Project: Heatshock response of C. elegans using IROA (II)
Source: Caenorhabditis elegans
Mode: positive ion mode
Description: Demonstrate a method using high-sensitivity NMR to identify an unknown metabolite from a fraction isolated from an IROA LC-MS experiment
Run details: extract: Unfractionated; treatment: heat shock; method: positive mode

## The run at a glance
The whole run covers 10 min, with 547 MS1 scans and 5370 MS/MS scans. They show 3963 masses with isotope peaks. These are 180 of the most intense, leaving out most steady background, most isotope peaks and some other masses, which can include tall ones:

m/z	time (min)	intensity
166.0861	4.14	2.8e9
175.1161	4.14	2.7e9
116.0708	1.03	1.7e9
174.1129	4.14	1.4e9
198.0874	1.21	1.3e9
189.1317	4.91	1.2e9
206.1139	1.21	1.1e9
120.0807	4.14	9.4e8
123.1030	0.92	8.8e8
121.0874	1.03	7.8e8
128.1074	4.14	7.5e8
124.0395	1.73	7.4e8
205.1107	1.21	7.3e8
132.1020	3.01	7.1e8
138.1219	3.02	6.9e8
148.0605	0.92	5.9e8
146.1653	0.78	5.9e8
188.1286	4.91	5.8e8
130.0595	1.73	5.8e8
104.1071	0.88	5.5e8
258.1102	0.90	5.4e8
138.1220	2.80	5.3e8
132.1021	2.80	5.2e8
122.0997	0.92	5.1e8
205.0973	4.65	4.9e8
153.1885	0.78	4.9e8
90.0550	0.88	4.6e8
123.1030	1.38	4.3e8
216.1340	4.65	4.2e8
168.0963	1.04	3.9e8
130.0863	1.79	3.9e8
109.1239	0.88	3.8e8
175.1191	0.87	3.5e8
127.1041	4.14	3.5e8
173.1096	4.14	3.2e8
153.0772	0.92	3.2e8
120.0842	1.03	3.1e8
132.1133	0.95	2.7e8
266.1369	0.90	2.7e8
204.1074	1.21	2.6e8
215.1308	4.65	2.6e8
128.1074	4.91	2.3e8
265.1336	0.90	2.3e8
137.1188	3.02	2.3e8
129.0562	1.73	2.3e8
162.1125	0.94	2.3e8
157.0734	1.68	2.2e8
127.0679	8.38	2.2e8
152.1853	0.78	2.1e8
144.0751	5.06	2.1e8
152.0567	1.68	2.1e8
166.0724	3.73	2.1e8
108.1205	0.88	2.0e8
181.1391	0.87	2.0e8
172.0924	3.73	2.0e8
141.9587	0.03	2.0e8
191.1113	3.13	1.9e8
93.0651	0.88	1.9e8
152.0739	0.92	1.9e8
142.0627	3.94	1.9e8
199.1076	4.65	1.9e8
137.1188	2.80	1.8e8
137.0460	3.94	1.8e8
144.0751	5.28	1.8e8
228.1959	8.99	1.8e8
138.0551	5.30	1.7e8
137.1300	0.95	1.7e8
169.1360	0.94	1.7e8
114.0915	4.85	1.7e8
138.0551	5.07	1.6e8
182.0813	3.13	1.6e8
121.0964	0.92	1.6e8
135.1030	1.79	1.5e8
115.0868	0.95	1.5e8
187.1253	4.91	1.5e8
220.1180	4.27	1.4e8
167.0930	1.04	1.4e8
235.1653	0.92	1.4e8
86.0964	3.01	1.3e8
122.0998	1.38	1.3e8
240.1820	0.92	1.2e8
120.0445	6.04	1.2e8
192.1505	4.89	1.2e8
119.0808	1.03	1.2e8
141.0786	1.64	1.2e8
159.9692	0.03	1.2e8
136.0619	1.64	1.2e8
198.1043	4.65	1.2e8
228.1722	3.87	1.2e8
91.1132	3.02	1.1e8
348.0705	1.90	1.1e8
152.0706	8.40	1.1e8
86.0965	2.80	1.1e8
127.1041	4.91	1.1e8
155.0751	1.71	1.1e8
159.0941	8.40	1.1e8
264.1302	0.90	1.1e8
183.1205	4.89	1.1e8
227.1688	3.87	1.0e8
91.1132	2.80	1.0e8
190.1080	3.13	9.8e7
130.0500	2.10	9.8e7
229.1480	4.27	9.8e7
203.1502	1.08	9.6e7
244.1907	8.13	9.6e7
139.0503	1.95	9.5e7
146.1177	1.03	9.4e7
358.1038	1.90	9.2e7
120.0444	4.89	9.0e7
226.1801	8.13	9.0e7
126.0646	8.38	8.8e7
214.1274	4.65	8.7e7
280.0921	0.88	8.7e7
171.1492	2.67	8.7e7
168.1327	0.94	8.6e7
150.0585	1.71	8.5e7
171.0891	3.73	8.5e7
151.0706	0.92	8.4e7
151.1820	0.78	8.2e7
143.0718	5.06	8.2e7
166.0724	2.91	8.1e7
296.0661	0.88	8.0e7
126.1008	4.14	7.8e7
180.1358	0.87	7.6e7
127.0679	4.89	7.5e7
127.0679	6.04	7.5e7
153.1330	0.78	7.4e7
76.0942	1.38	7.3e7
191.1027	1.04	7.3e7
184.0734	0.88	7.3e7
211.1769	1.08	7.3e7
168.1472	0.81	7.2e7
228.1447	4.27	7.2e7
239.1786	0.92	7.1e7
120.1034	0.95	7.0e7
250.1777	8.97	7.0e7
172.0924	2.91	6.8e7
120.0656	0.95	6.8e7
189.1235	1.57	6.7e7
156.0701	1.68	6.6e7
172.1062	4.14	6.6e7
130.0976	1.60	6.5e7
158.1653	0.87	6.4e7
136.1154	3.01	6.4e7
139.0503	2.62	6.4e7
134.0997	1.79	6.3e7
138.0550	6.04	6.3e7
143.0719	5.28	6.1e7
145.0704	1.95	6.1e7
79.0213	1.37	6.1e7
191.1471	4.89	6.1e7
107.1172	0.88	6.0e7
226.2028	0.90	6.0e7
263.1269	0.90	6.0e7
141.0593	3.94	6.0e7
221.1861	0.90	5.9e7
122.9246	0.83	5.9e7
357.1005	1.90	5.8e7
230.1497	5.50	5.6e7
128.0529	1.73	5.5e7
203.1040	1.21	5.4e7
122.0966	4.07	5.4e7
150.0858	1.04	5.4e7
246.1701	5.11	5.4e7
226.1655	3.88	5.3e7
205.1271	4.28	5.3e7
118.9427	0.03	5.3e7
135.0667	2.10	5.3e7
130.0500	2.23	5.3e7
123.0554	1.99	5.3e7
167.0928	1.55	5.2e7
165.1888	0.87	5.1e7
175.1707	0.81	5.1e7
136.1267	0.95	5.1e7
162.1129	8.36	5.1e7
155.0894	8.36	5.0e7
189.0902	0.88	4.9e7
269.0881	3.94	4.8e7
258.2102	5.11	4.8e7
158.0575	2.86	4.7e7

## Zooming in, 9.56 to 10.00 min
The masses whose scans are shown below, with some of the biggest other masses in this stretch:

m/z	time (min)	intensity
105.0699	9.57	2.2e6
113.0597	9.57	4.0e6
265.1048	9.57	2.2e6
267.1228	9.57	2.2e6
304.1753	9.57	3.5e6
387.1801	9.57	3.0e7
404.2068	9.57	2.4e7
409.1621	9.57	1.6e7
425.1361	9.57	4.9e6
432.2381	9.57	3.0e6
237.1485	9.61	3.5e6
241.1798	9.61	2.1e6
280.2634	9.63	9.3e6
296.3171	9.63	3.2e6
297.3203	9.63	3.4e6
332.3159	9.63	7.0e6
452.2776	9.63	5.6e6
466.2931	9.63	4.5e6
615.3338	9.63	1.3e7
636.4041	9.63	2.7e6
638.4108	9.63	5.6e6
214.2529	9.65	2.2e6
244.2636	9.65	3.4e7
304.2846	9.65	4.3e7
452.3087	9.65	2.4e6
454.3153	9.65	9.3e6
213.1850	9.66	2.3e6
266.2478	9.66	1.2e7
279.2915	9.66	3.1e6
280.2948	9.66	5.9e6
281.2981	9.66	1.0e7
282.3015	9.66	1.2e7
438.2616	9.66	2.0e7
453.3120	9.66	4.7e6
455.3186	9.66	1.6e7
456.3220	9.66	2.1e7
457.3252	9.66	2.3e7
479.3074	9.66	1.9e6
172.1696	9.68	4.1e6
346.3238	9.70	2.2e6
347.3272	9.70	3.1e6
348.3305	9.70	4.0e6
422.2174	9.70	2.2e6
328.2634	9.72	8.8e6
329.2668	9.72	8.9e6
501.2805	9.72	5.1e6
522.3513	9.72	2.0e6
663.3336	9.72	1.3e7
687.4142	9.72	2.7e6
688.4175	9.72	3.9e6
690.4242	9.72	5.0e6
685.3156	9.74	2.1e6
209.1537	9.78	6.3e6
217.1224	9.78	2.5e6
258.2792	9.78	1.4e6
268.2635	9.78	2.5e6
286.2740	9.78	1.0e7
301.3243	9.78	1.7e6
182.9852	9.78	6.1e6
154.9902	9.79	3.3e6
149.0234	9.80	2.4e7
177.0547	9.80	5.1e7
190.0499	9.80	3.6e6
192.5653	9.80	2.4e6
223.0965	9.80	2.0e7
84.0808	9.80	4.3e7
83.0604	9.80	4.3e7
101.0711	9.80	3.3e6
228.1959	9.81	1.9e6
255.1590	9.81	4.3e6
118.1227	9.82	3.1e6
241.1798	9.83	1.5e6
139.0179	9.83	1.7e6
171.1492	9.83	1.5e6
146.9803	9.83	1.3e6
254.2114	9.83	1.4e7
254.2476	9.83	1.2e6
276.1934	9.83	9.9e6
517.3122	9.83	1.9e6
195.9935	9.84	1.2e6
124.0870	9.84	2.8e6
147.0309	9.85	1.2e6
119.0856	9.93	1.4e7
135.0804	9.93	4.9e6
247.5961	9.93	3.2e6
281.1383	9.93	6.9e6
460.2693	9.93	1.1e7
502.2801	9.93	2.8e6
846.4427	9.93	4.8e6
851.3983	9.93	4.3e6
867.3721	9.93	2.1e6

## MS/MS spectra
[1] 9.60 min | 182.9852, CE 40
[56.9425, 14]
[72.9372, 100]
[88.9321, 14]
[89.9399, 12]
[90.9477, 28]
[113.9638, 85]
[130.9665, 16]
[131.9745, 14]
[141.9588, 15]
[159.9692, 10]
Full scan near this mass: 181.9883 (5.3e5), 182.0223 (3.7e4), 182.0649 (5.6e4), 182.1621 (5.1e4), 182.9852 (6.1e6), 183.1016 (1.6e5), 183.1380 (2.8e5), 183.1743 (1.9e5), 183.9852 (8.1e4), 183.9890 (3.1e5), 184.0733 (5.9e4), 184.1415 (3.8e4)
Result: Reads as inorganic or metal-containing ion. Confidence 0.80.

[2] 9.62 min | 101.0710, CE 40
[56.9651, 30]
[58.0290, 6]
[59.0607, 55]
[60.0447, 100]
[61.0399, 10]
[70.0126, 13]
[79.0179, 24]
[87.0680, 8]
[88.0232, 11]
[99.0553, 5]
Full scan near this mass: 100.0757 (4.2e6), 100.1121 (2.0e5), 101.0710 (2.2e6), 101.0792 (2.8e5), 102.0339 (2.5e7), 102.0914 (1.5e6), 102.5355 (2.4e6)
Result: Ion formula probably C4H9N2O+. Confidence 0.88.
Peaks: 58.0290 C2H4NO+ (C2H5N lost) | 59.0607 C2H7N2+ (C2H2O lost) | 60.0447 C2H6NO+ (C2H3N lost)

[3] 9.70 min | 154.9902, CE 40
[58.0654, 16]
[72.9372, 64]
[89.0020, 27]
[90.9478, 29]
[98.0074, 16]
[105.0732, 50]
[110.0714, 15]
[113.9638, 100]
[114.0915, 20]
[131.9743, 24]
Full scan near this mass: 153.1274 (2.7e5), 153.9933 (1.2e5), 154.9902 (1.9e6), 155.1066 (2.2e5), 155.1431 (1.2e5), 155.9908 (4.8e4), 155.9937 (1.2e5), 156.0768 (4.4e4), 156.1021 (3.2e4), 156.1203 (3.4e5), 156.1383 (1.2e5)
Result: Reads as iron adduct ion (FeC4H7N2O+). Confidence 0.95.

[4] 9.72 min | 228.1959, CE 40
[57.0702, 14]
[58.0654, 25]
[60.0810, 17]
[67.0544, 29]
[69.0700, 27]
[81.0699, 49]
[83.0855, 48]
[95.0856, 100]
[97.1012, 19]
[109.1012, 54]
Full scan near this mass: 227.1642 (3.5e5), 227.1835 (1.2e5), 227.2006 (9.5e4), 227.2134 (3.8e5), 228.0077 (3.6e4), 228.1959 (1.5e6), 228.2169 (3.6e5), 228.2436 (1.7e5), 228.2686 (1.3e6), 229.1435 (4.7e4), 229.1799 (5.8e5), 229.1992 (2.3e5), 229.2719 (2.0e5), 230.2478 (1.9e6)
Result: Likely formula C13H25NO2 ([M+H]+, ion C13H26NO2+). Confidence 0.79. Likely class: Fatty Acyls. The spectrum may be mixed.
Peaks: 57.0702 C4H9+ (C9H17NO2 lost) | 58.0654 C3H8N+ (C10H18O2 lost) | 60.0810 C3H10N+ (C10H16O2 lost) | 67.0544 C5H7+ (C8H19NO2 lost) | 69.0700 C5H9+ (C8H17NO2 lost) | 81.0699 C6H9+ (C7H17NO2 lost) | 83.0855 C6H11+ (C7H15NO2 lost) | 95.0856 C7H11+ (C6H15NO2 lost) | 97.1012 C7H13+ (C6H13NO2 lost) | 109.1012 C8H13+ (C5H13NO2 lost)
Possible structures for C13H25NO2 [M+H]+ (probability): 13-aminotridec-8-enoic acid, NCCCCC=CCCCCCCC(=O)O, p=0.10 | other, p=0.90

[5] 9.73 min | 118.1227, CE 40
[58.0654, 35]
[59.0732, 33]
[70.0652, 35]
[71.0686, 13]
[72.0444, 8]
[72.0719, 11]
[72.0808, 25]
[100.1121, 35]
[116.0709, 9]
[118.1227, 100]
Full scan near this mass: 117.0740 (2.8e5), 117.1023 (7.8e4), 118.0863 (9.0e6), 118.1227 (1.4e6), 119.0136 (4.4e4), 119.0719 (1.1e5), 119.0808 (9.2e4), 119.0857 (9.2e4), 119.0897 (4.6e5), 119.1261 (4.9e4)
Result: Tentatively N,N-Diethylethanolamine, CCN(CC)CCO (C6H15NO, [M+H]+). Confidence 0.60. The spectrum may be mixed.
Peaks: 58.0654 C3H8N+ (C3H8O lost) | 70.0652 C4H8N+ | 72.0808 C4H10N+ (C2H6O lost) | 100.1121 C6H14N+ (H2O lost) | 118.1227 C6H16NO+ precursor
Possible structures for C6H15NO [M+H]+ (probability): N,N-Diethylethanolamine, CCN(CC)CCO, p=0.60 | other, p=0.40

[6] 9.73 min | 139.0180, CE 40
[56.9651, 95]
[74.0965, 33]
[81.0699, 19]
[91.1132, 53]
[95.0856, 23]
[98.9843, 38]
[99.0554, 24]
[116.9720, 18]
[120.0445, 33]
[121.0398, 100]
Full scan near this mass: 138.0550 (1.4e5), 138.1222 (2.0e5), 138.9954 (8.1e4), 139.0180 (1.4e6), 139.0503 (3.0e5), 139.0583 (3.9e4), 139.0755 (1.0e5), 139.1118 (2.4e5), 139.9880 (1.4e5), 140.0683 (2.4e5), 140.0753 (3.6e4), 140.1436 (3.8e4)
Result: Unknown.

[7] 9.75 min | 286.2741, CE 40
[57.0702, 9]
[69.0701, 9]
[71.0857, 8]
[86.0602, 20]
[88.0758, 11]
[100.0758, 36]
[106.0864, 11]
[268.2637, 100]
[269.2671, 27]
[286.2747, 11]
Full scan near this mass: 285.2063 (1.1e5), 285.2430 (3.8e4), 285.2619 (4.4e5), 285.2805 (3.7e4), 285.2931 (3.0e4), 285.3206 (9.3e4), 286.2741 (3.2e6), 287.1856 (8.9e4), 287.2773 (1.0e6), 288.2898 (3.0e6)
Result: Ion formula C17H36NO2+; adduct and structure open. Confidence 1.00.
Peaks: 57.0702 C4H9+ | 69.0701 C5H9+ | 71.0857 C5H11+ | 86.0602 C4H8NO+ | 88.0758 C4H10NO+ (C13H26O lost) | 100.0758 C5H10NO+ (C12H26O lost) | 106.0864 C4H12NO2+ (C13H24 lost) | 268.2637 C17H34NO+ (H2O lost) | 286.2747 C17H36NO2+ precursor

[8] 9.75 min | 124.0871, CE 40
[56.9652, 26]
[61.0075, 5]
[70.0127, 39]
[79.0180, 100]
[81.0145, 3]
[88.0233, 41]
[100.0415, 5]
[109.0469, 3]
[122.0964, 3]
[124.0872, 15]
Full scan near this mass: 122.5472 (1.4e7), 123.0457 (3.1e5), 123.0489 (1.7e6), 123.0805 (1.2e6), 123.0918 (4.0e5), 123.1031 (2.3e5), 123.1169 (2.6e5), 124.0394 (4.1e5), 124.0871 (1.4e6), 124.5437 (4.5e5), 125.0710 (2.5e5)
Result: Ion formula probably C6H10N3+. This spectrum alone may not be enough to confirm it.

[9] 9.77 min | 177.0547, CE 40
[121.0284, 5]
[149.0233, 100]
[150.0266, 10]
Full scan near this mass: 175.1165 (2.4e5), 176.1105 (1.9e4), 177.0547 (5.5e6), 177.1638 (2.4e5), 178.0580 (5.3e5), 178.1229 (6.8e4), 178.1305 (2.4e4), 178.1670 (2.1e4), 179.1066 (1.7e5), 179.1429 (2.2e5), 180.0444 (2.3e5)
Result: [M+H-H2O]+ of C10H10O4, probably Monoethyl phthalate, CCOC(=O)c1ccccc1C(=O)O. Confidence 0.75.
Peaks: 121.0284 C7H5O2+ (piece *c1ccccc1C(=O)O) | 149.0233 C8H5O3+ (C2H4 lost)
Possible structures for C10H10O4 [M+H-H2O]+ (probability): Monoethyl phthalate, CCOC(=O)c1ccccc1C(=O)O, p=0.75 | other, p=0.25

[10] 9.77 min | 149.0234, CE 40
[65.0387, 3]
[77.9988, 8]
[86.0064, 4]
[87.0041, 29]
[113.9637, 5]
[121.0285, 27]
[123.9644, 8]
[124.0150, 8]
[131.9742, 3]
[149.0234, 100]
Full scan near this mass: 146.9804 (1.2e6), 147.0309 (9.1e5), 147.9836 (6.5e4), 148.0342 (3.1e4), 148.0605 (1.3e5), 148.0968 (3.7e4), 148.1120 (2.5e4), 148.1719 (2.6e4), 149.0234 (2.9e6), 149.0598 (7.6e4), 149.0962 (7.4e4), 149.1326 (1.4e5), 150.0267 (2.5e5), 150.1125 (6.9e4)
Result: Appears at about the same time as scan 9, which has this ion among its fragments, so it may be a piece broken off in the ion source. Going by this scan only: Ion formula probably C8H5O3+. Possibly formed in the source.

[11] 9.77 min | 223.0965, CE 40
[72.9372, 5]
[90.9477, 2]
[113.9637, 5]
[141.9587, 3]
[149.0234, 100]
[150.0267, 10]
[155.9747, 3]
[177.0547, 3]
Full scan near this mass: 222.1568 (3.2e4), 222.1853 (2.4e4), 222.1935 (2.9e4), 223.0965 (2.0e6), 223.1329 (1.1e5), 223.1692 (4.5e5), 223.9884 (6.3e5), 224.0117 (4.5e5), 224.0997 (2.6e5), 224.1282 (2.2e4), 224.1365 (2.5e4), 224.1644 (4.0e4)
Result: [M+H]+ of C12H14O4; probably Diethyl phthalate, CCOC(=O)c1ccccc1C(=O)OCC or a near isomer. Confidence 0.80.
Peaks: 149.0234 C8H5O3+ (C4H10O lost)
Possible structures for C12H14O4 [M+H]+ (probability): Diethyl phthalate, CCOC(=O)c1ccccc1C(=O)OCC, p=0.46 | other, p=0.54

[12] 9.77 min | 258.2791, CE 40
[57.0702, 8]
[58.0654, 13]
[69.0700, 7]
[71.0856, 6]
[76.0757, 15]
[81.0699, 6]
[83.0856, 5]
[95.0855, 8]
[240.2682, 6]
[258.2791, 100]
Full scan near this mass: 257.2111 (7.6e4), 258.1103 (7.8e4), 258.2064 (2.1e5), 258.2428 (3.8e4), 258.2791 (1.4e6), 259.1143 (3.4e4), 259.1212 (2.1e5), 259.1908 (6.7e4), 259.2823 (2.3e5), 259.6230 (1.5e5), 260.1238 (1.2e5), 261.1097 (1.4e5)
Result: Ion formula probably C16H36NO+. Confidence 0.84.
Peaks: 57.0702 C4H9+ | 58.0654 C3H8N+ | 69.0700 C5H9+ | 71.0856 C5H11+ (C11H25NO lost) | 76.0757 C3H10NO+ (C13H26 lost) | 81.0699 C6H9+ | 83.0856 C6H11+ | 95.0855 C7H11+ | 240.2682 C16H34N+ (H2O lost) | 258.2791 C16H36NO+ precursor

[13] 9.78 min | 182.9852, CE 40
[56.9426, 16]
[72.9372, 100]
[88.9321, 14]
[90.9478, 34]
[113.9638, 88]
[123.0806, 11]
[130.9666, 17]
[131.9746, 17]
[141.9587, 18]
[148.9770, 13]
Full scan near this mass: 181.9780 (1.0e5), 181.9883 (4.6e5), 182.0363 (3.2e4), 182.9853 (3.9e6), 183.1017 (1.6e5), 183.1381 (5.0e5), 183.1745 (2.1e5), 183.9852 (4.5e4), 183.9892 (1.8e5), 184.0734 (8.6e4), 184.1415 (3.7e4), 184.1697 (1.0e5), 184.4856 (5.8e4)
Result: Reads as inorganic or metal-containing ion. Confidence 0.80.

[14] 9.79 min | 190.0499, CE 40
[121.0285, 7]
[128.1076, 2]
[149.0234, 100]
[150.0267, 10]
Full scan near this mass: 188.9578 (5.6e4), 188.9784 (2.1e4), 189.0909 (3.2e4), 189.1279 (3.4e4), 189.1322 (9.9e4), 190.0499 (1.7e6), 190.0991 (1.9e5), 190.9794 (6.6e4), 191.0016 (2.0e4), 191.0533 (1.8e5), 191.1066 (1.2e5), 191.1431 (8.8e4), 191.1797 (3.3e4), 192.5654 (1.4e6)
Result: Ion formula C10H8NO3+; adduct and structure open. Confidence 0.99.
Peaks: 121.0285 C7H5O2+ (C3H3NO lost) | 149.0234 C8H5O3+ (C2H3N lost)

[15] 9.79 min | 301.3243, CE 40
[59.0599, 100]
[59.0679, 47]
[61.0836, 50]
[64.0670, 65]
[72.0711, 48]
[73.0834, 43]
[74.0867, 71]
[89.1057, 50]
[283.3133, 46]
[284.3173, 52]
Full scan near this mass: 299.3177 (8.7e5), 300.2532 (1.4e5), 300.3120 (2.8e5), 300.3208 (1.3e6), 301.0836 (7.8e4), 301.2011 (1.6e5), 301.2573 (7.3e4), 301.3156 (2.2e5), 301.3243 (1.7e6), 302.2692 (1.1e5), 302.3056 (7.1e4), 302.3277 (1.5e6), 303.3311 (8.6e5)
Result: Neutral losses: H2O to 283.3133.

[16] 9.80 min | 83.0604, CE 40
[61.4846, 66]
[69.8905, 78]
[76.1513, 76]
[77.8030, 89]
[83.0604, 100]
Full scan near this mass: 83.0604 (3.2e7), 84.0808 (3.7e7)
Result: Ion formula C4H7N2+; adduct and structure open. This scan alone may not settle the call. Some main peaks are unassigned, so the spectrum may be mixed.

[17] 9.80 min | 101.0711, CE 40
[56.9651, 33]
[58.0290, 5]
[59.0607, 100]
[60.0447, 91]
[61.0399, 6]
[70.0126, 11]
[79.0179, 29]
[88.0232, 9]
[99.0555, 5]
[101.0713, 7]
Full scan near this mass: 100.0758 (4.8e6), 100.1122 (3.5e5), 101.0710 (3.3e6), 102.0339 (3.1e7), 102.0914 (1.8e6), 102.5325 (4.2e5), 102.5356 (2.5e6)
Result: Ion formula probably C4H9N2O+. Confidence 0.88.
Peaks: 58.0290 C2H4NO+ (C2H5N lost) | 59.0607 C2H7N2+ (C2H2O lost) | 60.0447 C2H6NO+ (C2H3N lost) | 101.0713 C4H9N2O+ precursor

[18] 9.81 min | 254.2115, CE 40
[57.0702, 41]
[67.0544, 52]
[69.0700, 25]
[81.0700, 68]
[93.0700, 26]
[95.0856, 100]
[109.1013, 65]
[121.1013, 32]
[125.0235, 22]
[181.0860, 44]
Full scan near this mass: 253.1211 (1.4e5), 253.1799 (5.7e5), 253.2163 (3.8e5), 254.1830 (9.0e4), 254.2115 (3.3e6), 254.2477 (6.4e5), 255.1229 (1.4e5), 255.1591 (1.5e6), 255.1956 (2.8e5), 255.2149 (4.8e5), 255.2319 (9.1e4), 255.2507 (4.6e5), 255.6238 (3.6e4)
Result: Ion formula C15H28NO2+; adduct and structure open. Confidence 1.00.
Peaks: 57.0702 C4H9+ (C11H19NO2 lost) | 67.0544 C5H7+ (C10H21NO2 lost) | 69.0700 C5H9+ (C10H19NO2 lost) | 81.0700 C6H9+ (C9H19NO2 lost) | 93.0700 C7H9+ (C8H19NO2 lost) | 95.0856 C7H11+ (C8H17NO2 lost) | 109.1013 C8H13+ (C7H15NO2 lost) | 121.1013 C9H13+ (C6H15NO2 lost)

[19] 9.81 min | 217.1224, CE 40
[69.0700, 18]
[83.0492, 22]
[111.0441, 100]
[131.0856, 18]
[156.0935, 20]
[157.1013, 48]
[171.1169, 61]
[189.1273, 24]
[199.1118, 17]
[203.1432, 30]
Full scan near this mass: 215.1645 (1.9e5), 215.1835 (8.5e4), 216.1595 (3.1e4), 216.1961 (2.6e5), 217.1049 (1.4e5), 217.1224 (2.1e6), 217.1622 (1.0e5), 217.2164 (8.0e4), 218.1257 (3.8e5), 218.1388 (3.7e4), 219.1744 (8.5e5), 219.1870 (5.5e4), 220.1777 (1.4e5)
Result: Ion formula C14H17O2+; adduct and structure open. Confidence 0.99.
Peaks: 69.0700 C5H9+ (C9H8O2 lost) | 83.0492 C5H7O+ (C9H10O lost) | 111.0441 C6H7O2+ (C8H10 lost) | 131.0856 C10H11+ (C4H6O2 lost) | 156.0935 C12H12+• | 157.1013 C12H13+ (C2H4O2 lost) | 171.1169 C13H15+ (CH2O2 lost) | 189.1273 C13H17O+ (CO lost) | 199.1118 C14H15O+ (H2O lost)

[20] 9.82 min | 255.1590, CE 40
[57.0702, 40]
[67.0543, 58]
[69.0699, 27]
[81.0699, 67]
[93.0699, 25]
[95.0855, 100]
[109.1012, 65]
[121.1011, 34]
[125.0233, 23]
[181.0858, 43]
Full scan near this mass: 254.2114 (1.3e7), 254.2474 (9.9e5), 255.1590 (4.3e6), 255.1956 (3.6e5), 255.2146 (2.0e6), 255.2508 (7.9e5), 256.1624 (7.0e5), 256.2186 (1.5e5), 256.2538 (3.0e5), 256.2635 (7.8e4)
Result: Ion formula C14H23O4+; adduct and structure open. Confidence 0.99.
Peaks: 57.0702 C4H9+ (C10H14O4 lost) | 67.0543 C5H7+ (C9H16O4 lost) | 69.0699 C5H9+ (C9H14O4 lost) | 81.0699 C6H9+ (C8H14O4 lost) | 93.0699 C7H9+ (C7H14O4 lost) | 95.0855 C7H11+ (C7H12O4 lost) | 109.1012 C8H13+ (C6H10O4 lost) | 121.1011 C9H13+ (C5H10O4 lost) | 125.0233 C6H5O3+ (C8H18O lost) | 181.0858 C10H13O3+ (C4H10O lost)

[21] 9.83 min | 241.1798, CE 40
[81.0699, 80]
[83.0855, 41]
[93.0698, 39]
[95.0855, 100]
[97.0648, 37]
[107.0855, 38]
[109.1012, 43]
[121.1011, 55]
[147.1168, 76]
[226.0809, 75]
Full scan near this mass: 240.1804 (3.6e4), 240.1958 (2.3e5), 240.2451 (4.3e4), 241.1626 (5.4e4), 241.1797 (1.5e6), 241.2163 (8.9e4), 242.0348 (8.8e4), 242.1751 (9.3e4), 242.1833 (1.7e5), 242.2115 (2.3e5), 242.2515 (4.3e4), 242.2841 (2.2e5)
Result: Likely formula C14H24O3 ([M+H]+, ion C14H25O3+). Confidence 0.75.
Peaks: 81.0699 C6H9+ (C8H16O3 lost) | 83.0855 C6H11+ (C8H14O3 lost) | 93.0698 C7H9+ (C7H16O3 lost) | 95.0855 C7H11+ (C7H14O3 lost) | 97.0648 C6H9O+ (C8H16O2 lost) | 107.0855 C8H11+ (C6H14O3 lost) | 109.1012 C8H13+ (C6H12O3 lost) | 121.1011 C9H13+ (C5H12O3 lost) | 147.1168 C11H15+

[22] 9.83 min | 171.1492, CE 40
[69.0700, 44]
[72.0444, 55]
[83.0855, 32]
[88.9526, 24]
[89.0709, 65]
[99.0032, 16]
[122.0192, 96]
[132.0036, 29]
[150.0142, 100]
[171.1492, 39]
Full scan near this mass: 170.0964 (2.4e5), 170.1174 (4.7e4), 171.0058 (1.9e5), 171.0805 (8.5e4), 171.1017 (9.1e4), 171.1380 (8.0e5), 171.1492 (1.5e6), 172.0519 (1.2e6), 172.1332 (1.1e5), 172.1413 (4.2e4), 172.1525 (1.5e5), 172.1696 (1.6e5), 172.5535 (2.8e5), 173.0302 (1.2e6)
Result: Likely formula C9H18N2O ([M+H]+, ion C9H19N2O+). Some main peaks are unassigned, so the spectrum may be mixed.

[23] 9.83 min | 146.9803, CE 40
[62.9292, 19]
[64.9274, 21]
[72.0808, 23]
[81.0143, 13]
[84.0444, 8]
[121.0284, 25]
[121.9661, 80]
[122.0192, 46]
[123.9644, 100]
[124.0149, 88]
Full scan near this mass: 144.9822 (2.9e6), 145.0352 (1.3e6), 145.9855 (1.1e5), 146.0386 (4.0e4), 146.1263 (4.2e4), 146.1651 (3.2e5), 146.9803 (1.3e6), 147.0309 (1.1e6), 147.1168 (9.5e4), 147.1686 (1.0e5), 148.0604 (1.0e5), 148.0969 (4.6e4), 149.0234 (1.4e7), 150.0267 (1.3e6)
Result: Not annotated.

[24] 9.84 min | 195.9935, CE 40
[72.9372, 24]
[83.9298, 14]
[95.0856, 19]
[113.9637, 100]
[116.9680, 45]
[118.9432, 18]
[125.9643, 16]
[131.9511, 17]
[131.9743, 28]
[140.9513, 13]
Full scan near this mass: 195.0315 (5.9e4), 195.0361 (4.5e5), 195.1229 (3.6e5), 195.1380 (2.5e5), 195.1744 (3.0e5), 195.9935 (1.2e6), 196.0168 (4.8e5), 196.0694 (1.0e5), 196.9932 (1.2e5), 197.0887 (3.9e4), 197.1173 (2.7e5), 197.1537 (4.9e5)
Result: Reads as inorganic or metal-containing ion. Confidence 0.80.

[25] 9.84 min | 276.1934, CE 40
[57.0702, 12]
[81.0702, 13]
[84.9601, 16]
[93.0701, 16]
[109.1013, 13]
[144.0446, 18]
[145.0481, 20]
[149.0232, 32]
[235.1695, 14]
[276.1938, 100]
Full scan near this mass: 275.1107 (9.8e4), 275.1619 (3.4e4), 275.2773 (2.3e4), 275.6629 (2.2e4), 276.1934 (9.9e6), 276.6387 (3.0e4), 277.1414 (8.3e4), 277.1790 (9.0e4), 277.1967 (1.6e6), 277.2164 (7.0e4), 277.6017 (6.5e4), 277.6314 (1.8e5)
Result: Ion formula C15H27NNaO2+; adduct and structure open. This ion alone may not settle the call. Confidence 0.98.
Peaks: 57.0702 C4H9+ | 81.0702 C6H9+ (C9H18NNaO2 lost) | 93.0701 C7H9+ (C8H18NNaO2 lost) | 109.1013 C8H13+ (C7H14NNaO2 lost) | 235.1695 C15H23O2+ | 276.1938 C15H27NNaO2+ precursor

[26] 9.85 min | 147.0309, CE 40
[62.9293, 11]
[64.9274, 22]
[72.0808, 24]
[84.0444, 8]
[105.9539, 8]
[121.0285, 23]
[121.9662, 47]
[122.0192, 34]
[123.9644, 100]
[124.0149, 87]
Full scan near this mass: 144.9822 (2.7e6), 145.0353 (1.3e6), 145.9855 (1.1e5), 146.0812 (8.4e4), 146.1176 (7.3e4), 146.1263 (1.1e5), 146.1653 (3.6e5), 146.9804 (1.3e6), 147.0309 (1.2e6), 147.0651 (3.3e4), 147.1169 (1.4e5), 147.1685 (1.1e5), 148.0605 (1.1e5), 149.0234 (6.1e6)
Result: Reads as inorganic or metal-containing ion. Confidence 0.80. The spectrum may be mixed.

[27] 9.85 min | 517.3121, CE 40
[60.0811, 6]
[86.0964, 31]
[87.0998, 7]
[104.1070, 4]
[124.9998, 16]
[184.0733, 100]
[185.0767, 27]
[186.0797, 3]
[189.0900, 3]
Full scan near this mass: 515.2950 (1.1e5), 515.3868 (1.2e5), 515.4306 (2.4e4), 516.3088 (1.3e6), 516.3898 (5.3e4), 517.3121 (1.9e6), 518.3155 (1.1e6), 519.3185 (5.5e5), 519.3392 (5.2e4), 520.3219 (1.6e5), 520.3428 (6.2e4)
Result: Fragments with one fitting formula: 86.0964 C5H12N+, 60.0811 C3H10N+.

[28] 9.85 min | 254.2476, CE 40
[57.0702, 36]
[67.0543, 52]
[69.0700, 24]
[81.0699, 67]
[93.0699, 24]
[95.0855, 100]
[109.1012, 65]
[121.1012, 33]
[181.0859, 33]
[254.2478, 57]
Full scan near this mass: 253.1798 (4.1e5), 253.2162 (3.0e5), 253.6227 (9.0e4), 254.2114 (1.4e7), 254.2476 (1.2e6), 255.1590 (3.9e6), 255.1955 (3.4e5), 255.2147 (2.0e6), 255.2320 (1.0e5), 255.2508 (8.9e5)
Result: Fragments with one fitting formula: 109.1012 C8H13+, 95.0855 C7H11+, 81.0699 C6H9+, 69.0700 C5H9+, 67.0543 C5H7+, 57.0702 C4H9+. The spectrum may be mixed.

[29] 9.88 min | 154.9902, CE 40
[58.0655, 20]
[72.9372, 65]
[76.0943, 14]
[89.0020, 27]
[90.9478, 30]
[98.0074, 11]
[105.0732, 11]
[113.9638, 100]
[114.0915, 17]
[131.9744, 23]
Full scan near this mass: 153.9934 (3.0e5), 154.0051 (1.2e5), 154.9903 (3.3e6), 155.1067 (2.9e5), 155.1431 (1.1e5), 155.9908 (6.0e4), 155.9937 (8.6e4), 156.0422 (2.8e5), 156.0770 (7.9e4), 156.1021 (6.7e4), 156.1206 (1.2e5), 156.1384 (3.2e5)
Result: Reads as iron adduct ion (FeC4H7N2O+). Confidence 0.96.

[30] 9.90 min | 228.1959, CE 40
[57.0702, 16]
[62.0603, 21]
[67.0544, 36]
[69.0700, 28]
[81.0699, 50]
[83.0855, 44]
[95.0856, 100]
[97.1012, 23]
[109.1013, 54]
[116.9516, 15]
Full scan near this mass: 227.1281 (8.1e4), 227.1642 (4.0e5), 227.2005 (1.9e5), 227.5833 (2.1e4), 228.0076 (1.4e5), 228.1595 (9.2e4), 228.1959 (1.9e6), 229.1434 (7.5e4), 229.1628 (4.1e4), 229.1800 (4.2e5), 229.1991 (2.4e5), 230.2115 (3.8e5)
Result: Ion formula C13H26NO2+; adduct and structure open. Confidence 1.00.
Peaks: 57.0702 C4H9+ (C9H17NO2 lost) | 62.0603 C2H8NO+ (C11H18O lost) | 67.0544 C5H7+ (C8H19NO2 lost) | 69.0700 C5H9+ (C8H17NO2 lost) | 81.0699 C6H9+ (C7H17NO2 lost) | 83.0855 C6H11+ (C7H15NO2 lost) | 95.0856 C7H11+ (C6H15NO2 lost) | 97.1012 C7H13+ (C6H13NO2 lost) | 109.1013 C8H13+ (C5H13NO2 lost)

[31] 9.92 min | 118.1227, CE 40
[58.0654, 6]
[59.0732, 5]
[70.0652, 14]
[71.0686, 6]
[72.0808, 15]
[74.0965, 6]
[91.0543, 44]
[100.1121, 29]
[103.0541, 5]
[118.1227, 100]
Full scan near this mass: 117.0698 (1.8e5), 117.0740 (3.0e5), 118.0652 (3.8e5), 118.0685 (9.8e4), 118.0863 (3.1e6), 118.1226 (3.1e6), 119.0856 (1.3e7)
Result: Ion formula C6H16NO+; adduct and structure open. Confidence 1.00. The spectrum may be mixed.
Peaks: 58.0654 C3H8N+ (C3H8O lost) | 70.0652 C4H8N+ | 72.0808 C4H10N+ (C2H6O lost) | 74.0965 C4H12N+ (C2H4O lost) | 100.1121 C6H14N+ (H2O lost) | 118.1227 C6H16NO+ precursor

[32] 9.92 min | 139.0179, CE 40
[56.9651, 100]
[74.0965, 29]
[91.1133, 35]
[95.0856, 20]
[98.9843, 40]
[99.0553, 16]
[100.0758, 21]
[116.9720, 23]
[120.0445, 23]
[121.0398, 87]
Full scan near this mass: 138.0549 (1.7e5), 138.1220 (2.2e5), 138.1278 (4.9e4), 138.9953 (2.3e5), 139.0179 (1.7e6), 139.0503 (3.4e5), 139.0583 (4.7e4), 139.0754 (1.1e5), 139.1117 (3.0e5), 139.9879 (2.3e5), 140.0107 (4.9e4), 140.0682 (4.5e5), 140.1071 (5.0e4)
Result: No confident match or formula.

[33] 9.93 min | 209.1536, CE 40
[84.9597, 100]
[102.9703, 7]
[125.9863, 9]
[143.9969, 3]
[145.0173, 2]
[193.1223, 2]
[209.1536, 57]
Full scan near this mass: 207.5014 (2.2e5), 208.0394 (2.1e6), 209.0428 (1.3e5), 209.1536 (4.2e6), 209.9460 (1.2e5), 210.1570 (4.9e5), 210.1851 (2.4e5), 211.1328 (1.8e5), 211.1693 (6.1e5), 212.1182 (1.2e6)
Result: Ion formula probably C13H21O2+. This scan alone may not settle the call. Some main peaks are unassigned, so the spectrum may be mixed.

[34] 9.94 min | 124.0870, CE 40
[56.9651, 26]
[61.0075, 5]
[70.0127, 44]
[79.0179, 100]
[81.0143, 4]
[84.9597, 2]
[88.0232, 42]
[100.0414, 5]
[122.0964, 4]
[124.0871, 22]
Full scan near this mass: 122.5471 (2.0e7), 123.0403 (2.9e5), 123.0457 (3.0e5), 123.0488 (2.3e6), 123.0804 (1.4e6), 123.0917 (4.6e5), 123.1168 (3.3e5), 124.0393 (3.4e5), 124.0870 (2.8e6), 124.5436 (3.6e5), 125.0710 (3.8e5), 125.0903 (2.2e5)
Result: Ion formula probably C6H10N3+. This spectrum alone may not be enough to confirm it.

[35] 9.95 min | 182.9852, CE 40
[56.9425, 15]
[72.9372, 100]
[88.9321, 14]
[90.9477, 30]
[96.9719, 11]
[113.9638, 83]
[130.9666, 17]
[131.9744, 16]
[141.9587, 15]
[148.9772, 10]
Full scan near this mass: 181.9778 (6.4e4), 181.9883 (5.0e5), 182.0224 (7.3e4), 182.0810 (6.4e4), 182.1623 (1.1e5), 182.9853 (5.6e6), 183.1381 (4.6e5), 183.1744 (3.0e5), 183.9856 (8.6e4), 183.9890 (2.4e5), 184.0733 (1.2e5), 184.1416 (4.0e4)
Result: Reads as inorganic or metal-containing ion. Confidence 0.80.

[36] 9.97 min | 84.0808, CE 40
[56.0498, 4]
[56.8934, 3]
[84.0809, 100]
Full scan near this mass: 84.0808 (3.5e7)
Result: Ion formula C5H10N+; adduct and structure open. Confidence 1.00.
Peaks: 56.0498 C3H6N+ (C2H4 lost) | 84.0809 C5H10N+ precursor
Possible structures for C5H9N [M+H]+ (probability): Pentanenitrile, CCCCC#N, p=0.15 | 2-Methylbutyronitrile, CCC(C)C#N, p=0.04 | other, p=0.81

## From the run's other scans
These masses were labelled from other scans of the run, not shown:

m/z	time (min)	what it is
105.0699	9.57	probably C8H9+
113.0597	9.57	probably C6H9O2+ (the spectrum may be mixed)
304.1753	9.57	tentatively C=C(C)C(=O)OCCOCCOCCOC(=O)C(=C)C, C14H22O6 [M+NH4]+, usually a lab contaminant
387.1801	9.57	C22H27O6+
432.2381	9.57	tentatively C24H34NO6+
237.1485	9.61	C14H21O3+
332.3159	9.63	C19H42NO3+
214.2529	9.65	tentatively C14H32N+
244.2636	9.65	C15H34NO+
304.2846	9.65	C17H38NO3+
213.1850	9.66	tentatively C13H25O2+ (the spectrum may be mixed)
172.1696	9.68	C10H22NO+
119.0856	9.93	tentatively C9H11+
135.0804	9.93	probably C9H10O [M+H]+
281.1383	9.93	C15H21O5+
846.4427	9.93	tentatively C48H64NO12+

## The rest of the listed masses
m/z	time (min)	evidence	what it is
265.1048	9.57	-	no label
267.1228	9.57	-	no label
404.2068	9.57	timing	probably [M+NH4]+ of the molecule that gives 387.1801 (C22H26O6)
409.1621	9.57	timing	probably [M+Na]+ of the molecule that gives 387.1801 (C22H26O6)
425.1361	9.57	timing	probably [M+K]+ of the molecule that gives 387.1801 (C22H26O6)
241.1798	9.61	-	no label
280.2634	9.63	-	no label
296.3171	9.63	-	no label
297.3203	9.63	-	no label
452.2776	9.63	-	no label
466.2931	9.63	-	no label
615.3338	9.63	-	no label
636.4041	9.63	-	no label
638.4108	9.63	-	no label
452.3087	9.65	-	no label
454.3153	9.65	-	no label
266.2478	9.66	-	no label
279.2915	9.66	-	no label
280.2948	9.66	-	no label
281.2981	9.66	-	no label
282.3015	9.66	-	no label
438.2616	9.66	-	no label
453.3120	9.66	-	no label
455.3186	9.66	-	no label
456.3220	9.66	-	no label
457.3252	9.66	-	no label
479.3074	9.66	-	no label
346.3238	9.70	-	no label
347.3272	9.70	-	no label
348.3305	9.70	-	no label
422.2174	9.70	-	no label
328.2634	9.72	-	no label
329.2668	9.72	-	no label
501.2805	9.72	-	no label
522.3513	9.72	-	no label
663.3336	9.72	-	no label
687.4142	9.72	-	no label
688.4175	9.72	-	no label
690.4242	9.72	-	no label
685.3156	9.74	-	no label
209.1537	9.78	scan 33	tentatively C13H21O2+ (the spectrum may be mixed)
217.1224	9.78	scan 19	C14H17O2+
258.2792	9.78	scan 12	tentatively C16H36NO+
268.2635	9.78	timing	probably an in-source fragment of the molecule that gives 286.2740 (C17H36NO2+)
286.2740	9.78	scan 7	C17H36NO2+
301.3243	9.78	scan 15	no label
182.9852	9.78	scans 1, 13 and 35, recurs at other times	probably an inorganic or metal-containing ion (perhaps background, or a peak's tail)
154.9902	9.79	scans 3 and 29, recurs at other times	probably an iron adduct ion (perhaps background, or a peak's tail)
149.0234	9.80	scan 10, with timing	C8H5O3+, probably an in-source fragment of the molecule that gives 223.0965 (likely Diethyl phthalate or an isomer), usually a lab contaminant
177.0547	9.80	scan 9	likely Monoethyl phthalate, C10H10O4 [M+H-H2O]+, usually a lab contaminant
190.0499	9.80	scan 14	C10H8NO3+
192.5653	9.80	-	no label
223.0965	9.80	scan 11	likely Diethyl phthalate or an isomer, C12H14O4 [M+H]+, usually a lab contaminant
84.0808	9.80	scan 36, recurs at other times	C5H10N+ (perhaps background, or a peak's tail)
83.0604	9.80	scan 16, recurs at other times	probably C4H7N2+ (the spectrum may be mixed) (perhaps background, or a peak's tail)
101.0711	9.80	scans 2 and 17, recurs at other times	tentatively C4H9N2O+ (perhaps background, or a peak's tail)
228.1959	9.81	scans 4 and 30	probably C13H25NO2 [M+H]+ (the spectrum may be mixed)
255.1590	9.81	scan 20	C14H23O4+
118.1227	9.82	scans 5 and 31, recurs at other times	tentatively N,N-Diethylethanolamine, C6H15NO [M+H]+ (the spectrum may be mixed), usually a lab contaminant (perhaps background, or a peak's tail)
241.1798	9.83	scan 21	probably C14H24O3 [M+H]+
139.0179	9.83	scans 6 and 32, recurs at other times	no label (perhaps background, or a peak's tail)
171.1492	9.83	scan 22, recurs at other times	probably C9H18N2O [M+H]+ (the spectrum may be mixed) (perhaps background, or a peak's tail)
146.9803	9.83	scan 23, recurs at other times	no label (perhaps background, or a peak's tail)
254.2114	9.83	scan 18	C15H28NO2+
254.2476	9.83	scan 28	no label
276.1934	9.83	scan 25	probably C15H27NNaO2+
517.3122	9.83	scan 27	no label
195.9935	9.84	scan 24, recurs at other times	probably an inorganic or metal-containing ion (perhaps background, or a peak's tail)
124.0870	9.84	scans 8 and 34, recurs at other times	tentatively C6H10N3+ (perhaps background, or a peak's tail)
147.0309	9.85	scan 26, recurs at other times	probably an inorganic or metal-containing ion (perhaps background, or a peak's tail)
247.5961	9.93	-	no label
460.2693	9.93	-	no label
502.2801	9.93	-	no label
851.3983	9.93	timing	probably [M+Na]+ of the molecule that gives 846.4427 (tentatively C48H60O12)
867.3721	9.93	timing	probably [M+K]+ of the molecule that gives 846.4427 (tentatively C48H60O12)

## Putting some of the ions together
- At 9.57 min, 4 masses probably come from one molecule, C22H26O6: 387.1801 [M+H]+, 409.1621 [M+Na]+, 404.2068 [M+NH4]+ and 425.1361 [M+K]+.
- At 9.80 min, 2 masses probably come from one molecule, likely Diethyl phthalate or an isomer (C12H14O4), usually a lab contaminant: 223.0965 [M+H]+ and 149.0234 fragment.
- At 9.93 min, 3 masses probably come from one molecule, C48H60O12: 846.4427 [M+NH4]+, 851.3983 [M+Na]+ and 867.3721 [M+K]+.